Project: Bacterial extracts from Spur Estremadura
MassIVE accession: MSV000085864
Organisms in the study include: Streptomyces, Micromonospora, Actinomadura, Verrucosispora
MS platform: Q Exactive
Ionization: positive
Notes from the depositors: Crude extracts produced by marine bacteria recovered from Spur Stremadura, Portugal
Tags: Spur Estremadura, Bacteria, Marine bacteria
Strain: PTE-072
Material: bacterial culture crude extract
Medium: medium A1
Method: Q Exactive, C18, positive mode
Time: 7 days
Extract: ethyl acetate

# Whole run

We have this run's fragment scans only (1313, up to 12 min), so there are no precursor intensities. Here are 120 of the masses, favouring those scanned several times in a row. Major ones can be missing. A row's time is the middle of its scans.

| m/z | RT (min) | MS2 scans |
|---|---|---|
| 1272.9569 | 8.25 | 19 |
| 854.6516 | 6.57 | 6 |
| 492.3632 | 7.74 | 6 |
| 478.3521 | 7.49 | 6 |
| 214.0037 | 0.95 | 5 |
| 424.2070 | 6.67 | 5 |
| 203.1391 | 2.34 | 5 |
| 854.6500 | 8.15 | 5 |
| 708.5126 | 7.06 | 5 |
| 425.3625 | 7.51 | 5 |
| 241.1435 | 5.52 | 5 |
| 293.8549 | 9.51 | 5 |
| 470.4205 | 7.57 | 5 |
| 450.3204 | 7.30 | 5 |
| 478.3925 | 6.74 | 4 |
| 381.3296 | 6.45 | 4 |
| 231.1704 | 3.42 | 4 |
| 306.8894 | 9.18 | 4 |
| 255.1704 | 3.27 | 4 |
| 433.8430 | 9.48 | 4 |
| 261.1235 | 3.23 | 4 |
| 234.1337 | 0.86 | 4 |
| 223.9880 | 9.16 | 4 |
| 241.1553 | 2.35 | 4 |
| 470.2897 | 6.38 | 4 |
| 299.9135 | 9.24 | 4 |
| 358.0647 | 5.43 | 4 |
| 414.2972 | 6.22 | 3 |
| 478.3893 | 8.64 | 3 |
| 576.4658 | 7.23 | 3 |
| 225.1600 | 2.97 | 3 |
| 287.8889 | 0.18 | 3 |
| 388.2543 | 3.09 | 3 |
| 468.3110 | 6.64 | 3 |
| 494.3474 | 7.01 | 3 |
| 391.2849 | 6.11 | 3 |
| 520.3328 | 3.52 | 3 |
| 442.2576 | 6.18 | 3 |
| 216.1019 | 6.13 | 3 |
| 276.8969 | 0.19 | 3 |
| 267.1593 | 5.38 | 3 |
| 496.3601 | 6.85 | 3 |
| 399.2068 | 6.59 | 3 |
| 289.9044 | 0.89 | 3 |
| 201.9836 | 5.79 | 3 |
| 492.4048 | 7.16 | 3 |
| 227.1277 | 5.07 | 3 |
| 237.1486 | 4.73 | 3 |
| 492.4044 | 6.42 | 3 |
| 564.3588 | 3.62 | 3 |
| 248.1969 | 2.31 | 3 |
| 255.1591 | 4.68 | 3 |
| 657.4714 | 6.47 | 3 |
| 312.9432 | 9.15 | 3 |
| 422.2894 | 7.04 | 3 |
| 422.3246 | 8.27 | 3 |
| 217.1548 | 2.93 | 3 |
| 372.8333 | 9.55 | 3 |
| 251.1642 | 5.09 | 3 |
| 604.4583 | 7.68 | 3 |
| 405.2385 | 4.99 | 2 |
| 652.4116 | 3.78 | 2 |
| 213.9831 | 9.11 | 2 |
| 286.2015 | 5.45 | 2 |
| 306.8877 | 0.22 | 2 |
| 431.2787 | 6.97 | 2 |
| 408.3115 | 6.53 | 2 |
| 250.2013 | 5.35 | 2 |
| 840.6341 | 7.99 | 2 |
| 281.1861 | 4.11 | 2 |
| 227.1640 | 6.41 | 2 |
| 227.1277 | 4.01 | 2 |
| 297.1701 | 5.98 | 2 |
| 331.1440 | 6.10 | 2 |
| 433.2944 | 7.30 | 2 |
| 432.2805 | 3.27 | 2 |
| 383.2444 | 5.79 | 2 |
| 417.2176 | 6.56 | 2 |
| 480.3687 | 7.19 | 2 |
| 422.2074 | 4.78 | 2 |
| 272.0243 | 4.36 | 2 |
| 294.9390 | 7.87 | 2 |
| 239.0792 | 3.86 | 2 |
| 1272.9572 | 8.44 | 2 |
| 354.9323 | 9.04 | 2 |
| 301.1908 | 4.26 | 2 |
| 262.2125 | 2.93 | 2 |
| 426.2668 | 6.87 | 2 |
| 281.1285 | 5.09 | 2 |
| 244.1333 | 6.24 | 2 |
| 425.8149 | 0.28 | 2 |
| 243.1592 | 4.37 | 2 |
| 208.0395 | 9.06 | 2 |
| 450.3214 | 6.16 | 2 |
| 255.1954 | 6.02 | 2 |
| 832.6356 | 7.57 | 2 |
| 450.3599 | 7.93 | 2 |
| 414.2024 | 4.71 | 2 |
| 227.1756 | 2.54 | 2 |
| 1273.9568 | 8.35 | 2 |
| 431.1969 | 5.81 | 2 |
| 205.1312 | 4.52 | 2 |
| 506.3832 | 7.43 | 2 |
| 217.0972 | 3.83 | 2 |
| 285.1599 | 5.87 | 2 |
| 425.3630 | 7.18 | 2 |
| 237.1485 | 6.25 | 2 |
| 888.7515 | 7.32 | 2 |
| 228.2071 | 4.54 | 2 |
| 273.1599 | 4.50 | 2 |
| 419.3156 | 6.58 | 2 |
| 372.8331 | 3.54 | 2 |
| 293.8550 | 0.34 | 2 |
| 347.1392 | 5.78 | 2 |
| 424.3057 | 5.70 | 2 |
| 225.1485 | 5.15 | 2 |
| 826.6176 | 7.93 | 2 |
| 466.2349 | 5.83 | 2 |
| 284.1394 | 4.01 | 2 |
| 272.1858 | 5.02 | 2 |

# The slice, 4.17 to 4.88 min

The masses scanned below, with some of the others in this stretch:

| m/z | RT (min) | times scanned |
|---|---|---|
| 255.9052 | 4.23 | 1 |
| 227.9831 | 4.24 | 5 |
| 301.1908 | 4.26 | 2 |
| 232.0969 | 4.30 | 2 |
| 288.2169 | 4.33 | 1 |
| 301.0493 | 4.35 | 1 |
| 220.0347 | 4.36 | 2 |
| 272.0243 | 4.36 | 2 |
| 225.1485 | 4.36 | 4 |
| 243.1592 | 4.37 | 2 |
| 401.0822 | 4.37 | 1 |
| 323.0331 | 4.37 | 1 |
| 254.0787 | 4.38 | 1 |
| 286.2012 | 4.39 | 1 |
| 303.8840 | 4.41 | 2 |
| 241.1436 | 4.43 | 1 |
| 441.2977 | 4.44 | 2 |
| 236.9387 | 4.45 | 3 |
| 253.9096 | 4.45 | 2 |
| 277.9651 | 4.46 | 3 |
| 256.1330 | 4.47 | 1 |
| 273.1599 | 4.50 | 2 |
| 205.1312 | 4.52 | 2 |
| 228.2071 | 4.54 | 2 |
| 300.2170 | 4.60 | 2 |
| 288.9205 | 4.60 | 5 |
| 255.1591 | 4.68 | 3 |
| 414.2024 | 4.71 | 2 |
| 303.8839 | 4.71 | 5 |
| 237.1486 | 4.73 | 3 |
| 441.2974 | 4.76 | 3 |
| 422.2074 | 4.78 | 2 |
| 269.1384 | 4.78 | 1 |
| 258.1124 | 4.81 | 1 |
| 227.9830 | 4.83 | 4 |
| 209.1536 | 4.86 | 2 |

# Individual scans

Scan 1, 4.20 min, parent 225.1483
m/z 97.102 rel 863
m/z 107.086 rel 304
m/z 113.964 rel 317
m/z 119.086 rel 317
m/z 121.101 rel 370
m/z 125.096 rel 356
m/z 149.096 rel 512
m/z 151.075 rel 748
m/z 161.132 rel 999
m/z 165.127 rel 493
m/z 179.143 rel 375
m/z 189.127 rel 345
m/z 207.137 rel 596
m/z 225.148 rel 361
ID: Ion formula C13H21O3+; adduct and structure open. Estimated probability 0.99.
Peak assignments: m/z 225.148 C13H21O3+ precursor; m/z 207.137 C13H19O2+; m/z 189.127 C13H17O+; m/z 179.143 C12H19O+; m/z 165.127 C11H17O+; m/z 161.132 C12H17+; m/z 151.075 C9H11O2+; m/z 149.096 C10H13O+; m/z 125.096 C8H13O+; m/z 121.101 C9H13+; m/z 119.086 C9H11+; m/z 107.086 C8H11+; m/z 97.102 C7H13+

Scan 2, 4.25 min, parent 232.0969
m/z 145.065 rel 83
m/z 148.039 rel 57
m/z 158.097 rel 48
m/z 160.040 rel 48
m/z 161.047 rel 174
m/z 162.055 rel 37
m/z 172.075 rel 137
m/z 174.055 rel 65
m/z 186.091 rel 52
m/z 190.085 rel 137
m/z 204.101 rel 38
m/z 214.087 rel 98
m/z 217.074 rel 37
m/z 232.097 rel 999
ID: Ion formula C13H14NO3+; adduct and structure open. Estimated probability 0.94.
Peak assignments: m/z 232.097 C13H14NO3+ precursor; m/z 217.074 C12H11NO3+•; m/z 214.087 C13H12NO2+; m/z 186.091 C12H12NO+; m/z 174.055 C10H8NO2+; m/z 172.075 C11H10NO+; m/z 162.055 C9H8NO2+; m/z 161.047 C9H7NO2+•; m/z 160.040 C9H6NO2+; m/z 158.097 C11H12N+; m/z 148.039 C8H6NO2+; m/z 145.065 C10H9O+

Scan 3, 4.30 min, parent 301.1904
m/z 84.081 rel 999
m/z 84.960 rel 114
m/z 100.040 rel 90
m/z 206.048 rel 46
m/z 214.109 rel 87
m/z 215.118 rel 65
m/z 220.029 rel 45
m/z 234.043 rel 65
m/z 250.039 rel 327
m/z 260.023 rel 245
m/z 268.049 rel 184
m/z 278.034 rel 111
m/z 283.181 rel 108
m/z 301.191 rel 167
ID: Ion formula probably C18H25N2O2+. Estimated probability 0.62.
Peak assignments: m/z 301.191 C18H25N2O2+ precursor; m/z 283.181 C18H23N2O+; m/z 215.118 C13H15N2O+; m/z 100.040 C4H6NO2+; m/z 84.081 C5H10N+

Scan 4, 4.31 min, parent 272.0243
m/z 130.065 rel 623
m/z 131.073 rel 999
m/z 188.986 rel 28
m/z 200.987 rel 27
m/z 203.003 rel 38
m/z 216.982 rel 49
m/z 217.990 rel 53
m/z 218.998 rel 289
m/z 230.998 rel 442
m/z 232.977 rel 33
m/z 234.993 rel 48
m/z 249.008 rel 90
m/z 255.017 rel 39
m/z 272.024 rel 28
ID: Probably not a sample metabolite as such: iron adduct ion, FeC12H12N2O2+. Estimated probability 0.83.

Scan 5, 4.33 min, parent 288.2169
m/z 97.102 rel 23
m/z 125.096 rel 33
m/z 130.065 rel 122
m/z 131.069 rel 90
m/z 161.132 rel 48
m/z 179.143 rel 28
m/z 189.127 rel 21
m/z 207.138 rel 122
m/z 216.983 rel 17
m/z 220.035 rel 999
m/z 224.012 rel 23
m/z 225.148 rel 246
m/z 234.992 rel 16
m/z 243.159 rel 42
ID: Ion formula probably C15H30NO4+. Some main peaks are unassigned, so the spectrum may be mixed.

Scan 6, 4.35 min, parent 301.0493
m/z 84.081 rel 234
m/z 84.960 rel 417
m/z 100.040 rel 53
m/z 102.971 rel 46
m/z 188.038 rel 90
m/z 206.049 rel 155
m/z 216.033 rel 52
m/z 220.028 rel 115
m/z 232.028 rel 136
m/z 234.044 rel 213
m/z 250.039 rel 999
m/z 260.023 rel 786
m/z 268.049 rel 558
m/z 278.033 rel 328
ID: Probably not a sample metabolite as such: calcium adduct ion, CaC13H13N2O4+. Estimated probability 0.71.

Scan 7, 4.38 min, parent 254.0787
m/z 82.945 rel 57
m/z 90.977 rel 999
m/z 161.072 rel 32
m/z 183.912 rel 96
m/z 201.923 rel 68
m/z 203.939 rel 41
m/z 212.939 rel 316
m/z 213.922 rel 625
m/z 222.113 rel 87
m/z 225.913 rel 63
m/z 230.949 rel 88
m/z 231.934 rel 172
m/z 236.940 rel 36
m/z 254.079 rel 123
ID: Ion formula C13H13NNaO3+; adduct and structure open. Another ion of the same compound would help confirm this. Some main peaks are unassigned, so the spectrum may be mixed.

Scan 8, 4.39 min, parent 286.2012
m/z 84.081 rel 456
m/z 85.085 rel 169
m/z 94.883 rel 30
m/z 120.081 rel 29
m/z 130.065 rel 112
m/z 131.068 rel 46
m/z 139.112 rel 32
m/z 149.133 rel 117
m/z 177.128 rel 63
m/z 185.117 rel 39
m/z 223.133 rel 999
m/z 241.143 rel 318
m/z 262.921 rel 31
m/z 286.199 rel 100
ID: Ion formula probably C15H28NO4+. Estimated probability 0.80.
Peak assignments: m/z 286.199 C15H28NO4+ precursor; m/z 241.143 C13H21O4+; m/z 223.133 C13H19O3+; m/z 177.128 C12H17O+; m/z 149.133 C11H17+; m/z 130.065 C9H8N+; m/z 84.081 C5H10N+

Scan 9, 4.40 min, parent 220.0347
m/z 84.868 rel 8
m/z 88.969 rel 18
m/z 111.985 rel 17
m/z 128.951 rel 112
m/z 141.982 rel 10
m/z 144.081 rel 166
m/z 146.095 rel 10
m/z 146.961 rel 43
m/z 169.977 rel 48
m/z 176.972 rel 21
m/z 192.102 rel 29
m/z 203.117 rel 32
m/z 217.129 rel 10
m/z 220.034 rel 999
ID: Reads as inorganic or metal-containing ion. Estimated probability 0.80.

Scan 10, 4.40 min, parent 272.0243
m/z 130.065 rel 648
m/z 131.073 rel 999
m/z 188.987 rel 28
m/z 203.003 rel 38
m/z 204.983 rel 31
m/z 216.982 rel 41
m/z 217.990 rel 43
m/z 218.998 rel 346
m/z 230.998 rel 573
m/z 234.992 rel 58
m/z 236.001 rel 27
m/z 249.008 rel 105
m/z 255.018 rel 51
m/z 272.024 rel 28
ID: Probably not a sample metabolite as such: iron adduct ion, FeC12H12N2O2+. Estimated probability 0.83.

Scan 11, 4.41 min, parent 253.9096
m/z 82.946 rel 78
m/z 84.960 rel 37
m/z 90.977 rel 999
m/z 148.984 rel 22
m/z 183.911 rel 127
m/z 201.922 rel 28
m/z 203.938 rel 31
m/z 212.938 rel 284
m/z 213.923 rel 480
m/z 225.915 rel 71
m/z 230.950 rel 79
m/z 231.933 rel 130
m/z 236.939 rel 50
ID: Reads as inorganic or metal-containing ion. Estimated probability 0.80.

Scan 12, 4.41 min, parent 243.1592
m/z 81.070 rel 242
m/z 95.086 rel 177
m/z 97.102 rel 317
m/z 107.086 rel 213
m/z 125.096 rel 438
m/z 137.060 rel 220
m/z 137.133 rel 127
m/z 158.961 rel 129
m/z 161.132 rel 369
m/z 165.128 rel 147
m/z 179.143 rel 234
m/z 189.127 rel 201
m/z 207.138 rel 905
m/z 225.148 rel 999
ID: Ion C13H23O4+, likely [M+H]+ of C13H22O4; structure open. Estimated probability 0.92.
Peak assignments: m/z 225.148 C13H21O3+; m/z 207.138 C13H19O2+; m/z 189.127 C13H17O+; m/z 179.143 C12H19O+; m/z 165.128 C11H17O+; m/z 161.132 C12H17+; m/z 137.133 C10H17+; m/z 125.096 C8H13O+; m/z 107.086 C8H11+; m/z 97.102 C7H13+; m/z 95.086 C7H11+; m/z 81.070 C6H9+

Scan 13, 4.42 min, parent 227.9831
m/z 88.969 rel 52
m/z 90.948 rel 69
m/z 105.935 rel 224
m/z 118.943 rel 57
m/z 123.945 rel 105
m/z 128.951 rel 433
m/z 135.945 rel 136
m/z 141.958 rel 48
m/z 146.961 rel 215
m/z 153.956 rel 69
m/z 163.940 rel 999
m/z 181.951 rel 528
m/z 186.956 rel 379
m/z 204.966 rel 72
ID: Reads as inorganic or metal-containing ion. Estimated probability 0.80.

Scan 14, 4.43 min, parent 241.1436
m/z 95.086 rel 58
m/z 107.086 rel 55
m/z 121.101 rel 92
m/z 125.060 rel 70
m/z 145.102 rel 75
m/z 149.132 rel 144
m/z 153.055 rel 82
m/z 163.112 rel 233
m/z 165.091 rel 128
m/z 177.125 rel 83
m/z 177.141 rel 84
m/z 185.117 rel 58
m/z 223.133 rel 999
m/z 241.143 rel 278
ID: Ion formula C13H21O4+; adduct and structure open. Another ion of the same compound would help confirm this. Estimated probability 0.98.
Peak assignments: m/z 241.143 C13H21O4+ precursor; m/z 223.133 C13H19O3+; m/z 185.117 C10H17O3+; m/z 165.091 C10H13O2+; m/z 163.112 C11H15O+; m/z 153.055 C8H9O3+; m/z 149.132 C11H17+; m/z 145.102 C11H13+; m/z 125.060 C7H9O2+; m/z 121.101 C9H13+; m/z 107.086 C8H11+; m/z 95.086 C7H11+

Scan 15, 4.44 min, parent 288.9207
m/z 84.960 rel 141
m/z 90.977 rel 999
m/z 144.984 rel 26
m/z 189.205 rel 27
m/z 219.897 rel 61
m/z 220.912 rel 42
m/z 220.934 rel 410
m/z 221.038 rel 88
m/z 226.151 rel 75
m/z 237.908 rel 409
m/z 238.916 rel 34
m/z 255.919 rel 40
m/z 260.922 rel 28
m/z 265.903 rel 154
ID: Reads as inorganic or metal-containing ion. Estimated probability 0.80.

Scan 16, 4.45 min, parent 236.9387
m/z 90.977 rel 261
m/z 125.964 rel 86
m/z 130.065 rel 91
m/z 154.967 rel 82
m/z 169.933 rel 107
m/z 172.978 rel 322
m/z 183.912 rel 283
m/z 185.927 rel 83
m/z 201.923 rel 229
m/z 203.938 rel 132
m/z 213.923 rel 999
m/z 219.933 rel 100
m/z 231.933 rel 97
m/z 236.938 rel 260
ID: Reads as inorganic or metal-containing ion. Estimated probability 0.80.

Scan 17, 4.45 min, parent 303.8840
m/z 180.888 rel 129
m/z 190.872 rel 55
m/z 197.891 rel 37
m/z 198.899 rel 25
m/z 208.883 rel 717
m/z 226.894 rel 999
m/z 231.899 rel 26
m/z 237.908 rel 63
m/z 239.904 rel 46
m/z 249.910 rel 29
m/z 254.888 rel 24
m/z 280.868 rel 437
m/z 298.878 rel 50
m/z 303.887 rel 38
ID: Reads as inorganic or metal-containing ion. Estimated probability 0.80.

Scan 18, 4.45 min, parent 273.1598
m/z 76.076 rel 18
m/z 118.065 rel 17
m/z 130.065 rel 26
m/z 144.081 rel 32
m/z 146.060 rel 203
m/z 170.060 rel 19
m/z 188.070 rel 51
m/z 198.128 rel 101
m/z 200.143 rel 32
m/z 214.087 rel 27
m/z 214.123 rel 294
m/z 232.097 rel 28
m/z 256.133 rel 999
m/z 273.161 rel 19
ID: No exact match. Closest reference: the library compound, O=C(O)CNCc1c[nH]c2ccccc12 ([M+H]+ 205.0972), shifted by +68.0626 (+C5H8). Likely C16H20N2O2, observed as [M+H]+. The scaffold is a hypothesis.
Peak assignments: m/z 273.161 C16H21N2O2+ precursor; m/z 256.133 C16H18NO2+; m/z 214.123 C14H16NO+; m/z 200.143 C14H18N+; m/z 198.128 C14H16N+; m/z 188.070 C11H10NO2+; m/z 170.060 C11H8NO+; m/z 146.060 C9H8NO+; m/z 144.081 C10H10N+; m/z 130.065 C9H8N+; m/z 118.065 C8H8N+

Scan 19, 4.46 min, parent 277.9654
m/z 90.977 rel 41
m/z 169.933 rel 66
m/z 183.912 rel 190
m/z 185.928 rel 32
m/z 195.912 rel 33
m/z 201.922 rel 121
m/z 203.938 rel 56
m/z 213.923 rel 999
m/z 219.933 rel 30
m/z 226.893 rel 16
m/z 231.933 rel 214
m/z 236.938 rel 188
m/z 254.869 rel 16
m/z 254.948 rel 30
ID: Reads as inorganic or metal-containing ion. Estimated probability 0.80.

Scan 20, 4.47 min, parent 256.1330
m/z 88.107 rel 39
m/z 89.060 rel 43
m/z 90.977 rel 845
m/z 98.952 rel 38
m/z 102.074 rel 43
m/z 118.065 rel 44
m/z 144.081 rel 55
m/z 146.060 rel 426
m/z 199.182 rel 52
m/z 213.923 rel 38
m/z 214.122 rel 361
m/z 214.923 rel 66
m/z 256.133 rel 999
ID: Elutes with scan 18, and the two masses fit one molecule, C16H20N2O2, as [M+H]+ there and [M+H-NH3]+ here. The ion is then C16H18NO2+.

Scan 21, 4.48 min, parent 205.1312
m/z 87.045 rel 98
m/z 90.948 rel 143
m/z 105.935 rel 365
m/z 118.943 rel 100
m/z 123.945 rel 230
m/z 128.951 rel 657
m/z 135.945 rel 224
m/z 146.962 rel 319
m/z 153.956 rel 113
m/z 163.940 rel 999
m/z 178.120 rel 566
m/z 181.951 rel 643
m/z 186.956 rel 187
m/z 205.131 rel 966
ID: Reads as inorganic or metal-containing ion. A better scan would help confirm this. Estimated probability 0.78.

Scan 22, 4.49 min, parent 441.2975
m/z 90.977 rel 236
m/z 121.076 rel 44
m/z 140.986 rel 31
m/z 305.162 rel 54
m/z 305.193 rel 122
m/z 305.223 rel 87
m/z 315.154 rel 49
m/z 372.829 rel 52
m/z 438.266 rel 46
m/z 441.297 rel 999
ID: Ion formula probably C26H42NaO4+. A better scan would help confirm this.

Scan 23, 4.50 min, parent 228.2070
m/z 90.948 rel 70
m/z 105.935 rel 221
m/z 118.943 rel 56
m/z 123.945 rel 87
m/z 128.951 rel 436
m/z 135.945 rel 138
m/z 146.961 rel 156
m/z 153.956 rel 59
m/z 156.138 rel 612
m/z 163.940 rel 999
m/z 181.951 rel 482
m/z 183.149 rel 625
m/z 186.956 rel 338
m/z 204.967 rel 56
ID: Reads as inorganic or metal-containing ion. Estimated probability 0.80.

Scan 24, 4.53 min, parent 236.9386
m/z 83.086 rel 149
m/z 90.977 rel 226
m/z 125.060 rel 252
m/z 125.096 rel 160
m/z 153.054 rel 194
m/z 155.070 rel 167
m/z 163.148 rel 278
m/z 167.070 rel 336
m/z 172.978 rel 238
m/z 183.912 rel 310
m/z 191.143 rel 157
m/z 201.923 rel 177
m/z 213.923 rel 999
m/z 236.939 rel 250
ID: Reads as inorganic or metal-containing ion. A better scan would help confirm this. Estimated probability 0.78.

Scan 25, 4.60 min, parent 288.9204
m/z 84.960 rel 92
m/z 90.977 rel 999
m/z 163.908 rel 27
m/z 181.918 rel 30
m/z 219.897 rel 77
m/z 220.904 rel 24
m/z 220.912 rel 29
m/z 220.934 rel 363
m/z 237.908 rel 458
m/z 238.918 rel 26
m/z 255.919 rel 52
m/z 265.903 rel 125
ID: Reads as inorganic or metal-containing ion. Estimated probability 0.80.

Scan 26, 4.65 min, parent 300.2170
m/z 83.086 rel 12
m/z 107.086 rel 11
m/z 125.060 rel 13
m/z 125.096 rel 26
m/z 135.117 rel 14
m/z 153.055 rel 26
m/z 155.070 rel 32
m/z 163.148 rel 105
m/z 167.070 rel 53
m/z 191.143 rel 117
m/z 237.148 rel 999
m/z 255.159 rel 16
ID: Ion C16H30NO4+, likely [M+NH4]+ of C16H26O4; structure open. Estimated probability 0.98.
Peak assignments: m/z 237.148 C14H21O3+; m/z 191.143 C13H19O+; m/z 163.148 C12H19+

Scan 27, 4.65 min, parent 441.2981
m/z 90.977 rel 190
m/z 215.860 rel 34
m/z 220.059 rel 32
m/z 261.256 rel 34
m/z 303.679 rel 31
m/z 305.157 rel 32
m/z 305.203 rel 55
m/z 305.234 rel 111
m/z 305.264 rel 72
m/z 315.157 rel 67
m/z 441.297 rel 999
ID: Ion formula probably C26H42NaO4+. A better scan would help confirm this.

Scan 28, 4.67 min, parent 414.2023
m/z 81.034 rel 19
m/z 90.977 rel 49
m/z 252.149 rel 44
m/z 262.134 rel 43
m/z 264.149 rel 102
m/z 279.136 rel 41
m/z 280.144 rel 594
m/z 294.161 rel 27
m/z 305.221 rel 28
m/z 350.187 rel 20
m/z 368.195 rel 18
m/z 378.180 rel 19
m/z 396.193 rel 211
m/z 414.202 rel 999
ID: Ion C22H28N3O5+, likely [M+H]+ of C22H27N3O5; structure open. Estimated probability 0.90.
Peak assignments: m/z 414.202 C22H28N3O5+ precursor; m/z 396.193 C22H26N3O4+; m/z 294.161 C18H20N3O+; m/z 280.144 C17H18N3O+; m/z 264.149 C17H18N3+; m/z 262.134 C17H16N3+; m/z 252.149 C16H18N3+

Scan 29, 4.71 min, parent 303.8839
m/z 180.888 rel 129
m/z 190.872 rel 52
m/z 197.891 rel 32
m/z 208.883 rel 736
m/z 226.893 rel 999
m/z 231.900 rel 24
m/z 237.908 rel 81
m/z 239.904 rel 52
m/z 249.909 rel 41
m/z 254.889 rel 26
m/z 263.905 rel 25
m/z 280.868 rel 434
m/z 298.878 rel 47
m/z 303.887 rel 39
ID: Reads as inorganic or metal-containing ion. Estimated probability 0.80.

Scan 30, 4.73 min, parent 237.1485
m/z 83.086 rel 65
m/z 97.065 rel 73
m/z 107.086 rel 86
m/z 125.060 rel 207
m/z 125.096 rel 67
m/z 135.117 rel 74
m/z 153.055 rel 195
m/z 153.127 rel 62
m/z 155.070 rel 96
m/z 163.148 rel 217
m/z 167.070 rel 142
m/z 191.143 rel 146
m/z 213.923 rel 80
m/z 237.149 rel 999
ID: Ion formula C14H21O3+; adduct and structure open. Estimated probability 1.00.
Peak assignments: m/z 237.149 C14H21O3+ precursor; m/z 191.143 C13H19O+; m/z 167.070 C9H11O3+; m/z 163.148 C12H19+; m/z 155.070 C8H11O3+; m/z 153.127 C10H17O+; m/z 153.055 C8H9O3+; m/z 135.117 C10H15+; m/z 125.096 C8H13O+; m/z 125.060 C7H9O2+; m/z 107.086 C8H11+; m/z 97.065 C6H9O+; m/z 83.086 C6H11+

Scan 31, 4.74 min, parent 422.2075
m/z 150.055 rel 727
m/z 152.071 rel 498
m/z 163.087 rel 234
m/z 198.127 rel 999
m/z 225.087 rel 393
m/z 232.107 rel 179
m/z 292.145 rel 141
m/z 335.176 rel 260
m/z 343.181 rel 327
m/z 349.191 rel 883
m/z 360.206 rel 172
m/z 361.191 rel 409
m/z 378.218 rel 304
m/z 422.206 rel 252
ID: Ion C24H28N3O4+, likely [M+H]+ of C24H27N3O4; structure open. Estimated probability 0.92.
Peak assignments: m/z 422.206 C24H28N3O4+ precursor; m/z 378.218 C23H28N3O2+; m/z 361.191 C23H25N2O2+; m/z 360.206 C23H26N3O+; m/z 349.191 C22H25N2O2+; m/z 343.181 C23H23N2O+; m/z 335.176 C21H23N2O2+; m/z 292.145 C18H18N3O+; m/z 225.087 C10H13N2O4+; m/z 198.127 C14H16N+; m/z 163.087 C9H11N2O+; m/z 152.071 C8H10NO2+; m/z 150.055 C8H8NO2+

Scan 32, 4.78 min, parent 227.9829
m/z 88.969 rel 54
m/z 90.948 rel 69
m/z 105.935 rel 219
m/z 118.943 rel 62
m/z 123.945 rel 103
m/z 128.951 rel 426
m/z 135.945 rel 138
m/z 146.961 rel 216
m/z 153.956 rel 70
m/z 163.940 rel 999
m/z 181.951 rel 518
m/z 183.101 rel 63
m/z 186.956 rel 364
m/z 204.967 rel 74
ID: Reads as inorganic or metal-containing ion. Estimated probability 0.80.

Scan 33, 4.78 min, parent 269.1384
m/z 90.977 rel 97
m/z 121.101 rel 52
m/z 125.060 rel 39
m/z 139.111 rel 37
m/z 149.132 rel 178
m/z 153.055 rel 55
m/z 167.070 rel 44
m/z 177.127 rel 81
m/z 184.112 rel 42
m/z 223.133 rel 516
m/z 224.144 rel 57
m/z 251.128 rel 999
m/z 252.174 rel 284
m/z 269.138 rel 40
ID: Ion C14H21O5+, likely [M+H]+ of C14H20O5; structure open. Estimated probability 0.71.
Peak assignments: m/z 269.138 C14H21O5+ precursor; m/z 251.128 C14H19O4+; m/z 223.133 C13H19O3+; m/z 177.127 C12H17O+; m/z 167.070 C9H11O3+; m/z 153.055 C8H9O3+; m/z 149.132 C11H17+; m/z 121.101 C9H13+

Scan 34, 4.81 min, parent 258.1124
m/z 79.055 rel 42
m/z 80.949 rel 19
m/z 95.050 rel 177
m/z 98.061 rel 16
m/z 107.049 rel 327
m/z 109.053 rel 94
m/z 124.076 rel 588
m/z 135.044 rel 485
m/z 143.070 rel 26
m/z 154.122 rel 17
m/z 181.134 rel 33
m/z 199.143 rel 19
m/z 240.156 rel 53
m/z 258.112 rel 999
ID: Ion C15H16NO3+, likely [M+H]+ of C15H15NO3; structure open. Estimated probability 0.97.
Peak assignments: m/z 258.112 C15H16NO3+ precursor; m/z 143.070 C7H11O3+; m/z 135.044 C8H7O2+; m/z 124.076 C7H10NO+; m/z 107.049 C7H7O+; m/z 95.050 C6H7O+; m/z 79.055 C6H7+

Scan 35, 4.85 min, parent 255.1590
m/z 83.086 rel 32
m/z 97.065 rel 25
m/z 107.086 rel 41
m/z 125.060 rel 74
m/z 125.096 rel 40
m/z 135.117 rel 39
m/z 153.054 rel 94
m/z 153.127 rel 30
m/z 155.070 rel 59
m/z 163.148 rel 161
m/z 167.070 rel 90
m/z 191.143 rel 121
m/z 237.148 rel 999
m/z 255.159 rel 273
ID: Ion C14H23O4+, likely [M+H]+ of C14H22O4; structure open. Estimated probability 1.00.
Peak assignments: m/z 255.159 C14H23O4+ precursor; m/z 237.148 C14H21O3+; m/z 191.143 C13H19O+; m/z 167.070 C9H11O3+; m/z 163.148 C12H19+; m/z 155.070 C8H11O3+; m/z 153.054 C8H9O3+; m/z 125.096 C8H13O+; m/z 125.060 C7H9O2+; m/z 107.086 C8H11+

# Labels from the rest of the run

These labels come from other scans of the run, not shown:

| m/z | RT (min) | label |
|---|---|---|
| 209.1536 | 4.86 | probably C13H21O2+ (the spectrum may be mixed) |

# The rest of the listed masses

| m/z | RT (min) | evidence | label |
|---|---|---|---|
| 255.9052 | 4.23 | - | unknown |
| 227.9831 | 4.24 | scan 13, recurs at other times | probably an inorganic or metal-containing ion (perhaps background, or a peak's tail) |
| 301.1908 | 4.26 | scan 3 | tentatively C18H25N2O2+ |
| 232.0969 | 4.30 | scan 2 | C13H14NO3+ |
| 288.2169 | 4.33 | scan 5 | tentatively C15H30NO4+ (the spectrum may be mixed) |
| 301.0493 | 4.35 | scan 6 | probably a calcium adduct ion |
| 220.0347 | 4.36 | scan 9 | probably an inorganic or metal-containing ion |
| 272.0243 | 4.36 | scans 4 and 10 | probably an iron adduct ion |
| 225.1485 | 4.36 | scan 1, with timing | probably [M+H-H2O]+ of the molecule that gives 243.1592 (C13H22O4) |
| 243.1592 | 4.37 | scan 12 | probably C13H22O4 [M+H]+ |
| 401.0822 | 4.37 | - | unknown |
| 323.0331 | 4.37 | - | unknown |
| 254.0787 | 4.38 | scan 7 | probably C13H13NNaO3+ (the spectrum may be mixed) |
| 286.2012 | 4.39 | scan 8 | tentatively C15H28NO4+ |
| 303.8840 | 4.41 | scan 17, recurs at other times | probably an inorganic or metal-containing ion (perhaps background, or a peak's tail) |
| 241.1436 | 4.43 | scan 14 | probably C13H21O4+ |
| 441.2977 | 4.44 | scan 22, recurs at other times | tentatively C26H42NaO4+ (perhaps background, or a peak's tail) |
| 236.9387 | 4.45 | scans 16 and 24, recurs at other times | probably an inorganic or metal-containing ion (perhaps background, or a peak's tail) |
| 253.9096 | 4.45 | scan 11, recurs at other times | probably an inorganic or metal-containing ion (perhaps background, or a peak's tail) |
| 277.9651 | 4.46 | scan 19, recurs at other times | probably an inorganic or metal-containing ion (perhaps background, or a peak's tail) |
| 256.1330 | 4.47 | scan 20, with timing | probably [M+H-NH3]+ of the molecule that gives 273.1599 (C16H20N2O2) |
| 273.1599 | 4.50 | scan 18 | probably C16H20N2O2 [M+H]+ |
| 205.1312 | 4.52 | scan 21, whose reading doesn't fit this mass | unknown |
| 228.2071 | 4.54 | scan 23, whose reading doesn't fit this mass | unknown |
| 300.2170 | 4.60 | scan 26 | probably C16H26O4 [M+NH4]+ |
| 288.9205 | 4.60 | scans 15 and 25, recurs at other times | probably an inorganic or metal-containing ion (perhaps background, or a peak's tail) |
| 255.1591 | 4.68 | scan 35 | probably C14H22O4 [M+H]+ |
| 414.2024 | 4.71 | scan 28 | probably C22H27N3O5 [M+H]+ |
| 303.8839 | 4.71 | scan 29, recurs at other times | probably an inorganic or metal-containing ion (perhaps background, or a peak's tail) |
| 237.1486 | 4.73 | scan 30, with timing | probably [M+H-H2O]+ of the molecule that gives 255.1591 (C14H22O4) |
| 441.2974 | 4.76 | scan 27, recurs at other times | tentatively C26H42NaO4+ (perhaps background, or a peak's tail) |
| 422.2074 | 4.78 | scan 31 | probably C24H27N3O4 [M+H]+ |
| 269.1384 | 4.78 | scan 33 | probably C14H20O5 [M+H]+ |
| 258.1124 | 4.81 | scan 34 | probably C15H15NO3 [M+H]+ |
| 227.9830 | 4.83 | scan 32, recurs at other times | probably an inorganic or metal-containing ion (perhaps background, or a peak's tail) |

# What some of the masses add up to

- At 4.37 min, 2 masses probably come from one molecule, C13H22O4: 243.1592 [M+H]+ and 225.1485 [M+H-H2O]+.
- At 4.50 min, 2 masses probably come from one molecule, C16H20N2O2: 273.1599 [M+H]+ and 256.1330 [M+H-NH3]+.
- At 4.68 min, 2 masses probably come from one molecule, C14H22O4: 255.1591 [M+H]+ and 237.1486 [M+H-H2O]+.